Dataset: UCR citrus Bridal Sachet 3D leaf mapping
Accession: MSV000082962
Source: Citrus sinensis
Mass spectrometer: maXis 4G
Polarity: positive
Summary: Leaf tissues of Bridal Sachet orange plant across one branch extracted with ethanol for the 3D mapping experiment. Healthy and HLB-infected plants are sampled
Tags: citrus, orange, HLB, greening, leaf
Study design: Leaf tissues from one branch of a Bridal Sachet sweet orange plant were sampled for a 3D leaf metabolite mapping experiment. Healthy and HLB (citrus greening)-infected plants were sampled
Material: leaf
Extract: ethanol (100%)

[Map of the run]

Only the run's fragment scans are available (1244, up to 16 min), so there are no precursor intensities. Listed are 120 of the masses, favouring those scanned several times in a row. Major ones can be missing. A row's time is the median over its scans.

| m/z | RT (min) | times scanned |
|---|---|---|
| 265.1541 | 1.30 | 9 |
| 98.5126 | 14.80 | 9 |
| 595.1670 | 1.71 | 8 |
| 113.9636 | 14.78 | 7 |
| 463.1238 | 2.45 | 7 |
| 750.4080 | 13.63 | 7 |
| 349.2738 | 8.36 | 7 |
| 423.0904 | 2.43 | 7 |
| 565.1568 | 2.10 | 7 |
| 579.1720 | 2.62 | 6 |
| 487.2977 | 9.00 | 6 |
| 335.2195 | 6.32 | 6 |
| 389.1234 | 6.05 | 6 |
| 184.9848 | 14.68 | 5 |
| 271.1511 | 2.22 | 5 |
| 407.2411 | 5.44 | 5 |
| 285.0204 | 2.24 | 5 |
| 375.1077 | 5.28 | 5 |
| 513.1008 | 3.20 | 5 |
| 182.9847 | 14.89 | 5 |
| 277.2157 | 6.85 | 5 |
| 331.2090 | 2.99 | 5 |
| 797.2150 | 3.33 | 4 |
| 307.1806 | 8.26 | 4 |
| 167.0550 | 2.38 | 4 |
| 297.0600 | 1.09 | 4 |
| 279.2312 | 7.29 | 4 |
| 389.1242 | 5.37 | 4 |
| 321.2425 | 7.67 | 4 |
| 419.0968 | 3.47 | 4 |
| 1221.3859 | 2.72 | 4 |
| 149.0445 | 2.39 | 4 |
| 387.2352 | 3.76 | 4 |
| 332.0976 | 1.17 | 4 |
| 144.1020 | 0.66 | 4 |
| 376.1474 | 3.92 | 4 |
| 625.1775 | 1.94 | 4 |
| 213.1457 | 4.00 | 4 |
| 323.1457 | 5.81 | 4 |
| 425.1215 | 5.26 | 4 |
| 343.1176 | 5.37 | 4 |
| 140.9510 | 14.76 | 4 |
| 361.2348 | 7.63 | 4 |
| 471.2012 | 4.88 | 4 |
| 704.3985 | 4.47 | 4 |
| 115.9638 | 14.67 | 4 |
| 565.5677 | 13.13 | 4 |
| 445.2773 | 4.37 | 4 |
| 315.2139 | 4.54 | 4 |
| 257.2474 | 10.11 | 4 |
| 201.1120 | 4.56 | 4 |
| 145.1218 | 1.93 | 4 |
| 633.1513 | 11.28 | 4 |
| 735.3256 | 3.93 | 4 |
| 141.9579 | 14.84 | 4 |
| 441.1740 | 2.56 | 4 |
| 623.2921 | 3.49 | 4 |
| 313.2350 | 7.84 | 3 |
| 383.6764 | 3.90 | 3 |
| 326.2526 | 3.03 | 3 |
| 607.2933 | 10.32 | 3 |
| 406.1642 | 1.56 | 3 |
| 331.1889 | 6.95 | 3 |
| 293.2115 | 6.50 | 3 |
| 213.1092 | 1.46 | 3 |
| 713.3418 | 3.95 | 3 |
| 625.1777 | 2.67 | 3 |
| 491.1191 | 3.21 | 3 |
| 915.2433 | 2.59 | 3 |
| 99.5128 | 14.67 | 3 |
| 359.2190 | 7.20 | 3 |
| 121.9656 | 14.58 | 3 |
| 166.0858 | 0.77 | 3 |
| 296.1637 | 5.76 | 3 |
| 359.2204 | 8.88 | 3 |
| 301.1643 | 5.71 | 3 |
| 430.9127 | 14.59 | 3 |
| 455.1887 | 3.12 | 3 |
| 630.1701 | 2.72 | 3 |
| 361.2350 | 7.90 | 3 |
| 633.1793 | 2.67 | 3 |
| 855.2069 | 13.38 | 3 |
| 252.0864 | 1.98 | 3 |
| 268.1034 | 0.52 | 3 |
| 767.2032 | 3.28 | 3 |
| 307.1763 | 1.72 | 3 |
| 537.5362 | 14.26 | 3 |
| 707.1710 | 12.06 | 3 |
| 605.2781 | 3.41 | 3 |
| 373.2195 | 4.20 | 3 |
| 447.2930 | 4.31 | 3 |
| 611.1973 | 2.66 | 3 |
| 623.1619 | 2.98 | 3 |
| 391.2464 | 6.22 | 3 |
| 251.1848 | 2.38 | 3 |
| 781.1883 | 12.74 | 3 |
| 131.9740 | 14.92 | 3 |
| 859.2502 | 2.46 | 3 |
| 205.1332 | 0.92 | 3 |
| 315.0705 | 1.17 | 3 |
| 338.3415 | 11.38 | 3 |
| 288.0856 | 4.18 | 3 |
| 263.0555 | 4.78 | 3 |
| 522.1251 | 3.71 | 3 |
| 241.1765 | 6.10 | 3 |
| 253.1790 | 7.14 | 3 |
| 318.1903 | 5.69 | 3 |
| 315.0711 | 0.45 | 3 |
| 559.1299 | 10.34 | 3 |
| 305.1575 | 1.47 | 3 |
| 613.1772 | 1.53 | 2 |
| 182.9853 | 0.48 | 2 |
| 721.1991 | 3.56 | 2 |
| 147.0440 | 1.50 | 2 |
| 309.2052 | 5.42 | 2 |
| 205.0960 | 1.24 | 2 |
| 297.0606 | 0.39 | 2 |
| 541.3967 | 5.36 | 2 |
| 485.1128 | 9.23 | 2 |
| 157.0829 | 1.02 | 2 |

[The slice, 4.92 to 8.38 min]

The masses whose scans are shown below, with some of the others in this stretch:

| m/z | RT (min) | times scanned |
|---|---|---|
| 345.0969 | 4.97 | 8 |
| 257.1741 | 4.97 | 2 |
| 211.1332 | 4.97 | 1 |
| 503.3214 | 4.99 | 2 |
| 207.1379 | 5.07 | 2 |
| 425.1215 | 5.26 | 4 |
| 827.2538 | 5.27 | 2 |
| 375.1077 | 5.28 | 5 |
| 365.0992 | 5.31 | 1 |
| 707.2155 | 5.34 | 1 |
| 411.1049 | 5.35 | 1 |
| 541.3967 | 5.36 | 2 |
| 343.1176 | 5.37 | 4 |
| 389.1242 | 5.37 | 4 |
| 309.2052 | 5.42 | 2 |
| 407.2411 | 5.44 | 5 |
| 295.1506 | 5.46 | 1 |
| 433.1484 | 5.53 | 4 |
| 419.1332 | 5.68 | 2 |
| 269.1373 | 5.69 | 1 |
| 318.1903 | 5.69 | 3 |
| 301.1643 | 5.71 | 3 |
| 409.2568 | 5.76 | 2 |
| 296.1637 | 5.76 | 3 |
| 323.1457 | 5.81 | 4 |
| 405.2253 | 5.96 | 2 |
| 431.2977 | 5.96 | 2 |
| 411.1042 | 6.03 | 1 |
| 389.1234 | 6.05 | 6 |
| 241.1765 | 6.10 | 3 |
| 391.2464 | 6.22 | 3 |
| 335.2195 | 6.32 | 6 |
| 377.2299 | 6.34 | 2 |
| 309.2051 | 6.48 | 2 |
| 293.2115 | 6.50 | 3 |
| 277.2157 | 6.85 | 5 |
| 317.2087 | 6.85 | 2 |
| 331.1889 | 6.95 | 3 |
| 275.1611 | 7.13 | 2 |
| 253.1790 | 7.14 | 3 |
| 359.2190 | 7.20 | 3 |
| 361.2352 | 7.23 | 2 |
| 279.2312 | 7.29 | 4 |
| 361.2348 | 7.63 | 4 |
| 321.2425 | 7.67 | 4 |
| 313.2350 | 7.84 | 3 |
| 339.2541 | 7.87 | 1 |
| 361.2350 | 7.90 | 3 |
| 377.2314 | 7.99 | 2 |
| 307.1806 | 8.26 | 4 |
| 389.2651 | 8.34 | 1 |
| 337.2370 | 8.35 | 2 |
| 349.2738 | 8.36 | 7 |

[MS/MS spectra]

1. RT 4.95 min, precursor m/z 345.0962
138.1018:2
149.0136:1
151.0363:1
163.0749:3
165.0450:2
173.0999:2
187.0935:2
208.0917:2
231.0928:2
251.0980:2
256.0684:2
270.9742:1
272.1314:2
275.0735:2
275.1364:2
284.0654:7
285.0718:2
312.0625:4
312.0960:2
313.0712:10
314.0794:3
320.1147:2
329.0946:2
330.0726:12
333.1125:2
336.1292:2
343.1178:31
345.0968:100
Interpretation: Likely formula C18H16O7 ([M+H]+, ion C18H17O7+). A better scan would help confirm this.
Peak assignments: m/z 163.0749 C10H11O2+ loss of C8H6O5; m/z 313.0712 C17H13O6+ loss of CH4O; m/z 345.0968 precursor

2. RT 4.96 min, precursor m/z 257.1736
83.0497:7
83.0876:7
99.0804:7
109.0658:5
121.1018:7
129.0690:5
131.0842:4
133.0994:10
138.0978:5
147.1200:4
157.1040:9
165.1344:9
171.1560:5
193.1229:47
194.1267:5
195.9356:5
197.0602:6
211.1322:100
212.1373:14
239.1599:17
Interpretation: Tentative composition C14H25O4+. A better scan would help confirm this.
Peak assignments: m/z 83.0497 C5H7O+ loss of C9H18O3; m/z 99.0804 C6H11O+ loss of C8H14O3; m/z 109.0658 C7H9O+ loss of C7H16O3; m/z 121.1018 C9H13+ loss of C5H12O4; m/z 129.0690 C10H9+; m/z 131.0842 C10H11+; m/z 133.0994 C10H13+; m/z 193.1229 C12H17O2+; m/z 211.1322 C12H19O3+ loss of C2H6O

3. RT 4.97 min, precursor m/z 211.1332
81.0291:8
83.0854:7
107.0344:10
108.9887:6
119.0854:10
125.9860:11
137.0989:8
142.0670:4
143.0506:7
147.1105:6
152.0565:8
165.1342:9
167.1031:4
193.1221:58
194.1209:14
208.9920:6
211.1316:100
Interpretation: Tentative composition C12H19O3+.

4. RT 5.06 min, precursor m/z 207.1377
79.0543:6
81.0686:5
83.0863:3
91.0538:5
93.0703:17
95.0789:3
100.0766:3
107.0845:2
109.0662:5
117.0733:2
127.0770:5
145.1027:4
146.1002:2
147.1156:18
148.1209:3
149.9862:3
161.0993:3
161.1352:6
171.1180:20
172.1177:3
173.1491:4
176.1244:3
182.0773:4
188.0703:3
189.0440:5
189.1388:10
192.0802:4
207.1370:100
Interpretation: Ion formula C13H19O2+; adduct and structure open.

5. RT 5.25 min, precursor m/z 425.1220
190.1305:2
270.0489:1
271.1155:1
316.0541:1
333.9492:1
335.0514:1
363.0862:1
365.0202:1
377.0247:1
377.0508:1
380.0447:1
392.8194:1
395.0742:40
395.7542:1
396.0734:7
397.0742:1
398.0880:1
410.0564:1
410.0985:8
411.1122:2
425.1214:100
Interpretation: Tentatively Nobiletin, COc1ccc(-c2cc(=O)c3c(OC)c(OC)c(OC)c(OC)c3o2)cc1OC (C21H22O8, [M+Na]+).
Peak assignments: m/z 395.0742 C19H16NaO8+ loss of C2H6; m/z 425.1214 precursor
Chance of each structure for C21H22O8 [M+Na]+: Nobiletin, COc1ccc(-c2cc(=O)c3c(OC)c(OC)c(OC)c(OC)c3o2)cc1OC 0.69; none of these 0.31

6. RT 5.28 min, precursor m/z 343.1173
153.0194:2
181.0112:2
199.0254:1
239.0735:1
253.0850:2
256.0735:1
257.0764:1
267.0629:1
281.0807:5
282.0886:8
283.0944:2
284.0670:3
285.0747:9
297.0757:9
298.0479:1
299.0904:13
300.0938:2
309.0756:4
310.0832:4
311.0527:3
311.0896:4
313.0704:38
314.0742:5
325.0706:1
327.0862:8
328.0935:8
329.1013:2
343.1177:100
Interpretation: Neutral formula C19H18O6 ([M+H]+); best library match Scutellarein tetramethyl ether, SMILES COc1ccc(-c2cc(=O)c3c(OC)c(OC)c(OC)cc3o2)cc1.
Peak assignments: m/z 181.0112 C8H5O5+ loss of C11H14O; m/z 253.0850 C16H13O3+ loss of C3H6O3; m/z 267.0629 C16H11O4+ loss of C3H8O2; m/z 281.0807 C17H13O4+ loss of C2H6O2; m/z 285.0747 C16H13O5+ loss of C3H6O; m/z 297.0757 C17H13O5+ loss of C2H6O; m/z 299.0904 C17H15O5+ loss of C2H4O; m/z 309.0756 C18H13O5+; m/z 311.0896 C18H15O5+ loss of CH4O; m/z 313.0704 C17H13O6+ loss of C2H6; m/z 327.0862 C18H15O6+ loss of CH4; m/z 343.1177 precursor

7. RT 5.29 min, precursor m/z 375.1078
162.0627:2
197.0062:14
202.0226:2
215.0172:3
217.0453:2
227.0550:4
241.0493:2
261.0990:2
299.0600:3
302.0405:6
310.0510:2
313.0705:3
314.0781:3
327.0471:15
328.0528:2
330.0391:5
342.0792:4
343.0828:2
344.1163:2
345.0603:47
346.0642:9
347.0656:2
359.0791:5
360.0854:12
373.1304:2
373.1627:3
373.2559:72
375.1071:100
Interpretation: Ion formula C19H19O8+; adduct and structure open. Class: Flavonoids.
Peak assignments: m/z 197.0062 C8H5O6+ loss of C11H14O2; m/z 215.0172 C8H7O7+ loss of C11H12O; m/z 227.0550 C10H11O6+ loss of C9H8O2; m/z 313.0705 C17H13O6+ loss of C2H6O2; m/z 327.0471 C17H11O7+; m/z 345.0603 C17H13O8+ loss of C2H6; m/z 375.1071 precursor

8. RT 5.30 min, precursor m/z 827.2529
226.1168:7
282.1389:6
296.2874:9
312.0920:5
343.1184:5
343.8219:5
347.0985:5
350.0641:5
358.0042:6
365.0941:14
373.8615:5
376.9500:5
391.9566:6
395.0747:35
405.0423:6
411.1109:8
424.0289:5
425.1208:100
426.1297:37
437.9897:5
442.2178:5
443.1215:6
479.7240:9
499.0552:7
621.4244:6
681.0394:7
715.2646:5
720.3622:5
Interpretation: Appears at about the same time as scan 5, and the two masses fit one molecule, C21H22O8, as [M+Na]+ there and [2M+Na]+ here. [2M+Na]+ of C21H22O8; a weak lead is Nobiletin, COc1ccc(-c2cc(=O)c3c(OC)c(OC)c(OC)c(OC)c3o2)cc1OC or something close to it. Another ion of the same compound would help confirm this.
Peak assignments: m/z 343.1184 C19H19O6+; m/z 347.0985 C14H19O10+; m/z 443.1215 C28H20NaO4+

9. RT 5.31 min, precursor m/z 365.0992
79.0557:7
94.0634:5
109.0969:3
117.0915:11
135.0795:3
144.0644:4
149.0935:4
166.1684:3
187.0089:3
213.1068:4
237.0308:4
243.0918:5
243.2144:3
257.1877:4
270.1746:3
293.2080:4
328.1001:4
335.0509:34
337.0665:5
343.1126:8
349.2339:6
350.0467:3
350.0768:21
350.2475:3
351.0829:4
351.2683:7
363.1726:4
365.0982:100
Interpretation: Elutes with scan 6, and together they fit one molecule, C19H18O6, as [M+H]+ there and [M+Na]+ here. That would make the ion C19H18NaO6+.

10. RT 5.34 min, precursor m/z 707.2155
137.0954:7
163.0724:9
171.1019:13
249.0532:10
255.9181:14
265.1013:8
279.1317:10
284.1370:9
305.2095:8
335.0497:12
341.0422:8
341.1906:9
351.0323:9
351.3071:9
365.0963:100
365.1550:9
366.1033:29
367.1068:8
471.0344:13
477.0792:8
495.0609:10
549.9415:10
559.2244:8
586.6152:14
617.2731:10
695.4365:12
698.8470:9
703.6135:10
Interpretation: Likely formula C19H18O6 ([2M+Na]+, ion C38H36NaO12+). Another ion of the same compound would help confirm this.
Peak assignments: m/z 137.0954 C9H13O+; m/z 163.0724 C8H12NaO2+; m/z 171.1019 C9H15O3+

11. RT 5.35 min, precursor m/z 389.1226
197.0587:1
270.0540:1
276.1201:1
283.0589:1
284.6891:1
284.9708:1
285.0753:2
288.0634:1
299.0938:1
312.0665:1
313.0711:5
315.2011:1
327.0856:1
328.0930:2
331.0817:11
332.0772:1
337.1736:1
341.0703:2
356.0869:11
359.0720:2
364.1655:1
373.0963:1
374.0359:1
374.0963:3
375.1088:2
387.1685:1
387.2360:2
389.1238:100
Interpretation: [M+H]+ of C20H20O8: Artemetin, COc1ccc(-c2oc3cc(OC)c(OC)c(O)c3c(=O)c2OC)cc1OC, or an isomer much like it.
Peak assignments: m/z 197.0587 C13H9O2+ loss of C7H12O6; m/z 283.0589 C16H11O5+ loss of C4H10O3; m/z 285.0753 C16H13O5+ loss of C4H8O3; m/z 313.0711 C17H13O6+ loss of C3H8O2; m/z 327.0856 C18H15O6+ loss of C2H6O2; m/z 331.0817 C17H15O7+ loss of C3H6O; m/z 359.0720 C18H15O8+ loss of C2H6; m/z 375.1088 C19H19O8+ loss of CH2; m/z 389.1238 precursor
Chance of each structure for C20H20O8 [M+H]+: Artemetin, COc1ccc(-c2oc3cc(OC)c(OC)c(O)c3c(=O)c2OC)cc1OC 0.21; none of these 0.79

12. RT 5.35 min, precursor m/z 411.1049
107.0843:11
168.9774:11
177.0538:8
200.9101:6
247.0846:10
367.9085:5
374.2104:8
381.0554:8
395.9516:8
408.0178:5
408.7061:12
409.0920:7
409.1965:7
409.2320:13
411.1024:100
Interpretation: Comes out with scan 11, and together they fit one molecule, C20H20O8, as [M+H]+ there and [M+Na]+ here. So this ion is probably C20H20NaO8+.

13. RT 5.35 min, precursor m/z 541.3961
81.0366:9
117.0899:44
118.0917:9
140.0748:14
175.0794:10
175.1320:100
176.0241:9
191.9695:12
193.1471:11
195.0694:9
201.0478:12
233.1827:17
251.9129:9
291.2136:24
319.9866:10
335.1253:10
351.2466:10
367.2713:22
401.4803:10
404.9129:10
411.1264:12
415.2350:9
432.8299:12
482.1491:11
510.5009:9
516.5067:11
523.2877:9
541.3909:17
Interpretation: [M+H]+ of C27H56O10, probably PPG (9), CC(O)COC(C)COC(C)COC(C)COC(C)COC(C)COC(C)COC(C)COC(C)CO.
Peak assignments: m/z 117.0899 C6H13O2+; m/z 175.1320 C9H19O3+; m/z 291.2136 C15H31O5+; m/z 367.2713 C18H39O7+ loss of C9H18O3; m/z 541.3909 precursor
Chance of each structure for C27H56O10 [M+H]+: PPG (9), CC(O)COC(C)COC(C)COC(C)COC(C)COC(C)COC(C)COC(C)COC(C)CO 0.79; none of these 0.21

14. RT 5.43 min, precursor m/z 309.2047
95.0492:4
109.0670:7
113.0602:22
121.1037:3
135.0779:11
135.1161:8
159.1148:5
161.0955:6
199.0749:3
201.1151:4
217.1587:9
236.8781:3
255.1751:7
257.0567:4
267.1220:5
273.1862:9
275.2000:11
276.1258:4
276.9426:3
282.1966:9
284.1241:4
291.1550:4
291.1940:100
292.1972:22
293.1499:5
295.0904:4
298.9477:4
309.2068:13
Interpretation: Tentative composition C18H29O4+.
Peak assignments: m/z 113.0602 C6H9O2+ loss of C12H20O2; m/z 135.1161 C10H15+ loss of C8H14O4; m/z 159.1148 C12H15+ loss of C6H14O4; m/z 161.0955 C11H13O+ loss of C7H16O3; m/z 217.1587 C15H21O+ loss of C3H8O3; m/z 255.1751 C18H23O+ loss of 3 H2O; m/z 273.1862 C18H25O2+ loss of 2 H2O; m/z 291.1940 C18H27O3+ loss of H2O; m/z 309.2068 precursor

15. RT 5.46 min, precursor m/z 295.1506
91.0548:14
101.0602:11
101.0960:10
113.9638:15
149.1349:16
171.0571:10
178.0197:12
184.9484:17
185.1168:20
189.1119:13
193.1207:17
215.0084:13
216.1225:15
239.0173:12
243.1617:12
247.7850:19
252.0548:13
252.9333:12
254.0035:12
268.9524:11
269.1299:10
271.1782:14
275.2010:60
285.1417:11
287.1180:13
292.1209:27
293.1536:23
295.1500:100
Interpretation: Not annotated.

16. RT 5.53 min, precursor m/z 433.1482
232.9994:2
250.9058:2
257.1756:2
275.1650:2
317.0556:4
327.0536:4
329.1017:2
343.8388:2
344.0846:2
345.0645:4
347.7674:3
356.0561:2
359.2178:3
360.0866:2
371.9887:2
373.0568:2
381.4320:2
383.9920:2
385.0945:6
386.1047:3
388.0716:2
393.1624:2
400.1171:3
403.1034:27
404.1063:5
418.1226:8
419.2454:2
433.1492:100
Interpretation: Likely formula C22H24O9 ([M+H]+, ion C22H25O9+). Class: Flavonoids.
Peak assignments: m/z 329.1017 C18H17O6+ loss of C4H8O3; m/z 403.1034 C20H19O9+ loss of C2H6; m/z 433.1492 precursor

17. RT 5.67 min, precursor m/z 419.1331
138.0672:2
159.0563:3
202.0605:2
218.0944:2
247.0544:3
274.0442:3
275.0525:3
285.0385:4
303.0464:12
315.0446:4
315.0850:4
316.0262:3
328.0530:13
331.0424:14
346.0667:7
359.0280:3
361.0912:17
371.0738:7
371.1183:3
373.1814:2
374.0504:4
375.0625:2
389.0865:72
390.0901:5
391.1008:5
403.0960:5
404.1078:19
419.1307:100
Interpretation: Likely formula C21H22O9 ([M+H]+, ion C21H23O9+).
Peak assignments: m/z 285.0385 C15H9O6+ loss of C6H14O3; m/z 303.0464 C15H11O7+ loss of C6H12O2; m/z 315.0850 C17H15O6+ loss of C4H8O3; m/z 331.0424 C16H11O8+ loss of C5H12O; m/z 361.0912 C18H17O8+ loss of C3H6O; m/z 371.0738 C19H15O8+; m/z 389.0865 C19H17O9+ loss of C2H6; m/z 391.1008 C19H19O9+ loss of C2H4; m/z 419.1307 precursor
Chance of each structure for C21H22O9 [M+H]+: COc1ccc(-c2oc3c(OC)c(OC)c(OC)c(O)c3c(=O)c2OC)cc1OC 0.17; 7-Hydroxy-3,3',4',5,6,8-hexamethoxyflavone, COc1ccc(-c2oc3c(OC)c(O)c(OC)c(OC)c3c(=O)c2OC)cc1OC 0.04; Natsudaidain, COc1ccc(-c2oc3c(OC)c(OC)c(OC)c(OC)c3c(=O)c2O)cc1OC 0.04; none of these 0.75

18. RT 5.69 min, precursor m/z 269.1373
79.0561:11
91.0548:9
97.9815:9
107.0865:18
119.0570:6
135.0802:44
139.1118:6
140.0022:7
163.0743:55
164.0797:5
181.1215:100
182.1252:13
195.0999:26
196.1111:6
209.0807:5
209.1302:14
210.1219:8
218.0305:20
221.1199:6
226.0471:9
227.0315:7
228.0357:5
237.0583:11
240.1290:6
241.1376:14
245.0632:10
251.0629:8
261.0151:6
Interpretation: Tentative composition C14H21O5+.
Peak assignments: m/z 91.0548 C7H7+ loss of C7H14O5; m/z 107.0865 C8H11+ loss of C6H10O5; m/z 135.0802 C9H11O+ loss of C5H10O4; m/z 139.1118 C9H15O+ loss of C5H6O4; m/z 163.0743 C10H11O2+ loss of C4H10O3; m/z 181.1215 C11H17O2+ loss of C3H4O3; m/z 195.0999 C11H15O3+ loss of C3H6O2; m/z 209.0807 C11H13O4+ loss of C3H8O

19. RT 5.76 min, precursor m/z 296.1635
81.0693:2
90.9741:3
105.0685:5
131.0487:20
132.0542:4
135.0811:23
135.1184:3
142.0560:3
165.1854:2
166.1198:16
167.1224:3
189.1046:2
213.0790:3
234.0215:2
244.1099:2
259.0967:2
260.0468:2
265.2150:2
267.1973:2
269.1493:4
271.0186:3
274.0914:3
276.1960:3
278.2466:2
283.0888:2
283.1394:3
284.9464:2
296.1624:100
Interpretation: Likely formula C19H21NO2 ([M+H]+, ion C19H22NO2+).

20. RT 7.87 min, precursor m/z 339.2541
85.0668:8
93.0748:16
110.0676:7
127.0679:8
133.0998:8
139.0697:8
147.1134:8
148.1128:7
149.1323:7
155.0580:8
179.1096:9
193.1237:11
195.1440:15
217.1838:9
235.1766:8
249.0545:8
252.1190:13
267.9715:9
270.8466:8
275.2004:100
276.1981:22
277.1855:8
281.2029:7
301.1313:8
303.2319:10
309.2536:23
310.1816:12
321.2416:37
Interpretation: Tentative composition C20H35O4+.
Peak assignments: m/z 133.0998 C10H13+; m/z 149.1323 C11H17+ loss of C9H18O4; m/z 275.2004 C18H27O2+; m/z 303.2319 C20H31O2+ loss of 2 H2O; m/z 321.2416 C20H33O3+ loss of H2O

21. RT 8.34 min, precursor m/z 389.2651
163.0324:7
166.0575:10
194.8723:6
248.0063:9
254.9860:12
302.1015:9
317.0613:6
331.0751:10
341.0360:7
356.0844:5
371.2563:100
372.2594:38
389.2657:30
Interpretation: Candidate ion formulas, none certain: C19H37N2O6+, score 0.56. If right, neutral C19H36N2O6, [M+H]+.

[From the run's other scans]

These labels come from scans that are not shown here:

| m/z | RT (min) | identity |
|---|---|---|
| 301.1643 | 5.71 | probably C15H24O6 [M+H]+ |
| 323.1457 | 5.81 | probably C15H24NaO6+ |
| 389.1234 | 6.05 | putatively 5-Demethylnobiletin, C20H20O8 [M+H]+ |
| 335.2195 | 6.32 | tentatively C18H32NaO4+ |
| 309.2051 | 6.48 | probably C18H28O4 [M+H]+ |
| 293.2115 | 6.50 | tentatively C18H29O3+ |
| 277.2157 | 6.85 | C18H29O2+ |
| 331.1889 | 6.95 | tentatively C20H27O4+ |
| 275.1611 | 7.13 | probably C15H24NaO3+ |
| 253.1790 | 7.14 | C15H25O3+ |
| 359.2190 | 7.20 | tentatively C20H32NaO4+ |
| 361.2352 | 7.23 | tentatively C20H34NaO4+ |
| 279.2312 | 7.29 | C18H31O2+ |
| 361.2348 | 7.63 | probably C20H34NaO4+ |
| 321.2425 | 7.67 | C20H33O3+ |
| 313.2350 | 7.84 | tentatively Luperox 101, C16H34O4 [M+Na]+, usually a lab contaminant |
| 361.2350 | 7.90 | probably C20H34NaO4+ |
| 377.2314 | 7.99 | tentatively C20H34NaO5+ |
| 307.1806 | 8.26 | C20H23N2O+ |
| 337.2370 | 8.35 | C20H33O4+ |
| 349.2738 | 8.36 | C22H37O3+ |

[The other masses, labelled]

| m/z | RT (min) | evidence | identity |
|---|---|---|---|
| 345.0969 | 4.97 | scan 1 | probably C18H16O7 [M+H]+ |
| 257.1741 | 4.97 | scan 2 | tentatively C14H25O4+ |
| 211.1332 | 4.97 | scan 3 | tentatively C12H19O3+ |
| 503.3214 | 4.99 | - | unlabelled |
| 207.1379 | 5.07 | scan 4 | probably C13H19O2+ |
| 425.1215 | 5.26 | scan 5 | tentatively Nobiletin, C21H22O8 [M+Na]+ |
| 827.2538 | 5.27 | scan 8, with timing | probably [2M+Na]+ of the molecule that gives 425.1215 (tentatively Nobiletin) |
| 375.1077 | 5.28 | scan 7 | C19H19O8+ |
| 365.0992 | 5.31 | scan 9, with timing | probably [M+Na]+ of the molecule that gives 343.1176 (putatively Scutellarein tetramethyl ether) |
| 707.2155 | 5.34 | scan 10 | probably C19H18O6 [2M+Na]+ |
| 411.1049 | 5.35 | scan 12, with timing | probably [M+Na]+ of the molecule that gives 389.1242 (Artemetin or an isomer) |
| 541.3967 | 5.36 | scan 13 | likely PPG (9), C27H56O10 [M+H]+, usually a lab contaminant |
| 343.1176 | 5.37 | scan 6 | putatively Scutellarein tetramethyl ether, C19H18O6 [M+H]+ |
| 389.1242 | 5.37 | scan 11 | Artemetin or an isomer, C20H20O8 [M+H]+ |
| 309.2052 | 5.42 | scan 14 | tentatively C18H29O4+ |
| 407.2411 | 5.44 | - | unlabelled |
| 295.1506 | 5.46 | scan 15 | unlabelled |
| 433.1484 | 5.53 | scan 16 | probably C22H24O9 [M+H]+ |
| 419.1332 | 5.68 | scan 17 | probably C21H22O9 [M+H]+ |
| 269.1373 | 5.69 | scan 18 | tentatively C14H21O5+ |
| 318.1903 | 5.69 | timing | probably [M+NH4]+ of the molecule that gives 301.1643 (C15H24O6) |
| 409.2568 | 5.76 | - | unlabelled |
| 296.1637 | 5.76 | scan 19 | probably C19H21NO2 [M+H]+ |
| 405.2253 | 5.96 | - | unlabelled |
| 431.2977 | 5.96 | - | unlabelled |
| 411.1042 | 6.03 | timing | probably [M+Na]+ of the molecule that gives 389.1234 (putatively 5-Demethylnobiletin) |
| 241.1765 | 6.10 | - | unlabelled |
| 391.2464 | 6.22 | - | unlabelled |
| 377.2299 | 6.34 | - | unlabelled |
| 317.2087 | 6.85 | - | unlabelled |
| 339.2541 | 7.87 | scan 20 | tentatively C20H35O4+ |
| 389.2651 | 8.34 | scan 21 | unlabelled |

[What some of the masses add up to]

- At 5.26 min, 2 masses probably come from one molecule, tentatively Nobiletin (C21H22O8): 425.1215 [M+Na]+ and 827.2538 [2M+Na]+.
- At 5.37 min, 2 masses probably come from one molecule, putatively Scutellarein tetramethyl ether (C19H18O6): 343.1176 [M+H]+ and 365.0992 [M+Na]+.
- At 5.37 min, 2 masses probably come from one molecule, Artemetin or an isomer (C20H20O8): 389.1242 [M+H]+ and 411.1049 [M+Na]+.
- At 5.71 min, 2 masses probably come from one molecule, C15H24O6: 301.1643 [M+H]+ and 318.1903 [M+NH4]+.
- At 6.05 min, 2 masses probably come from one molecule, putatively 5-Demethylnobiletin (C20H20O8): 389.1234 [M+H]+ and 411.1042 [M+Na]+.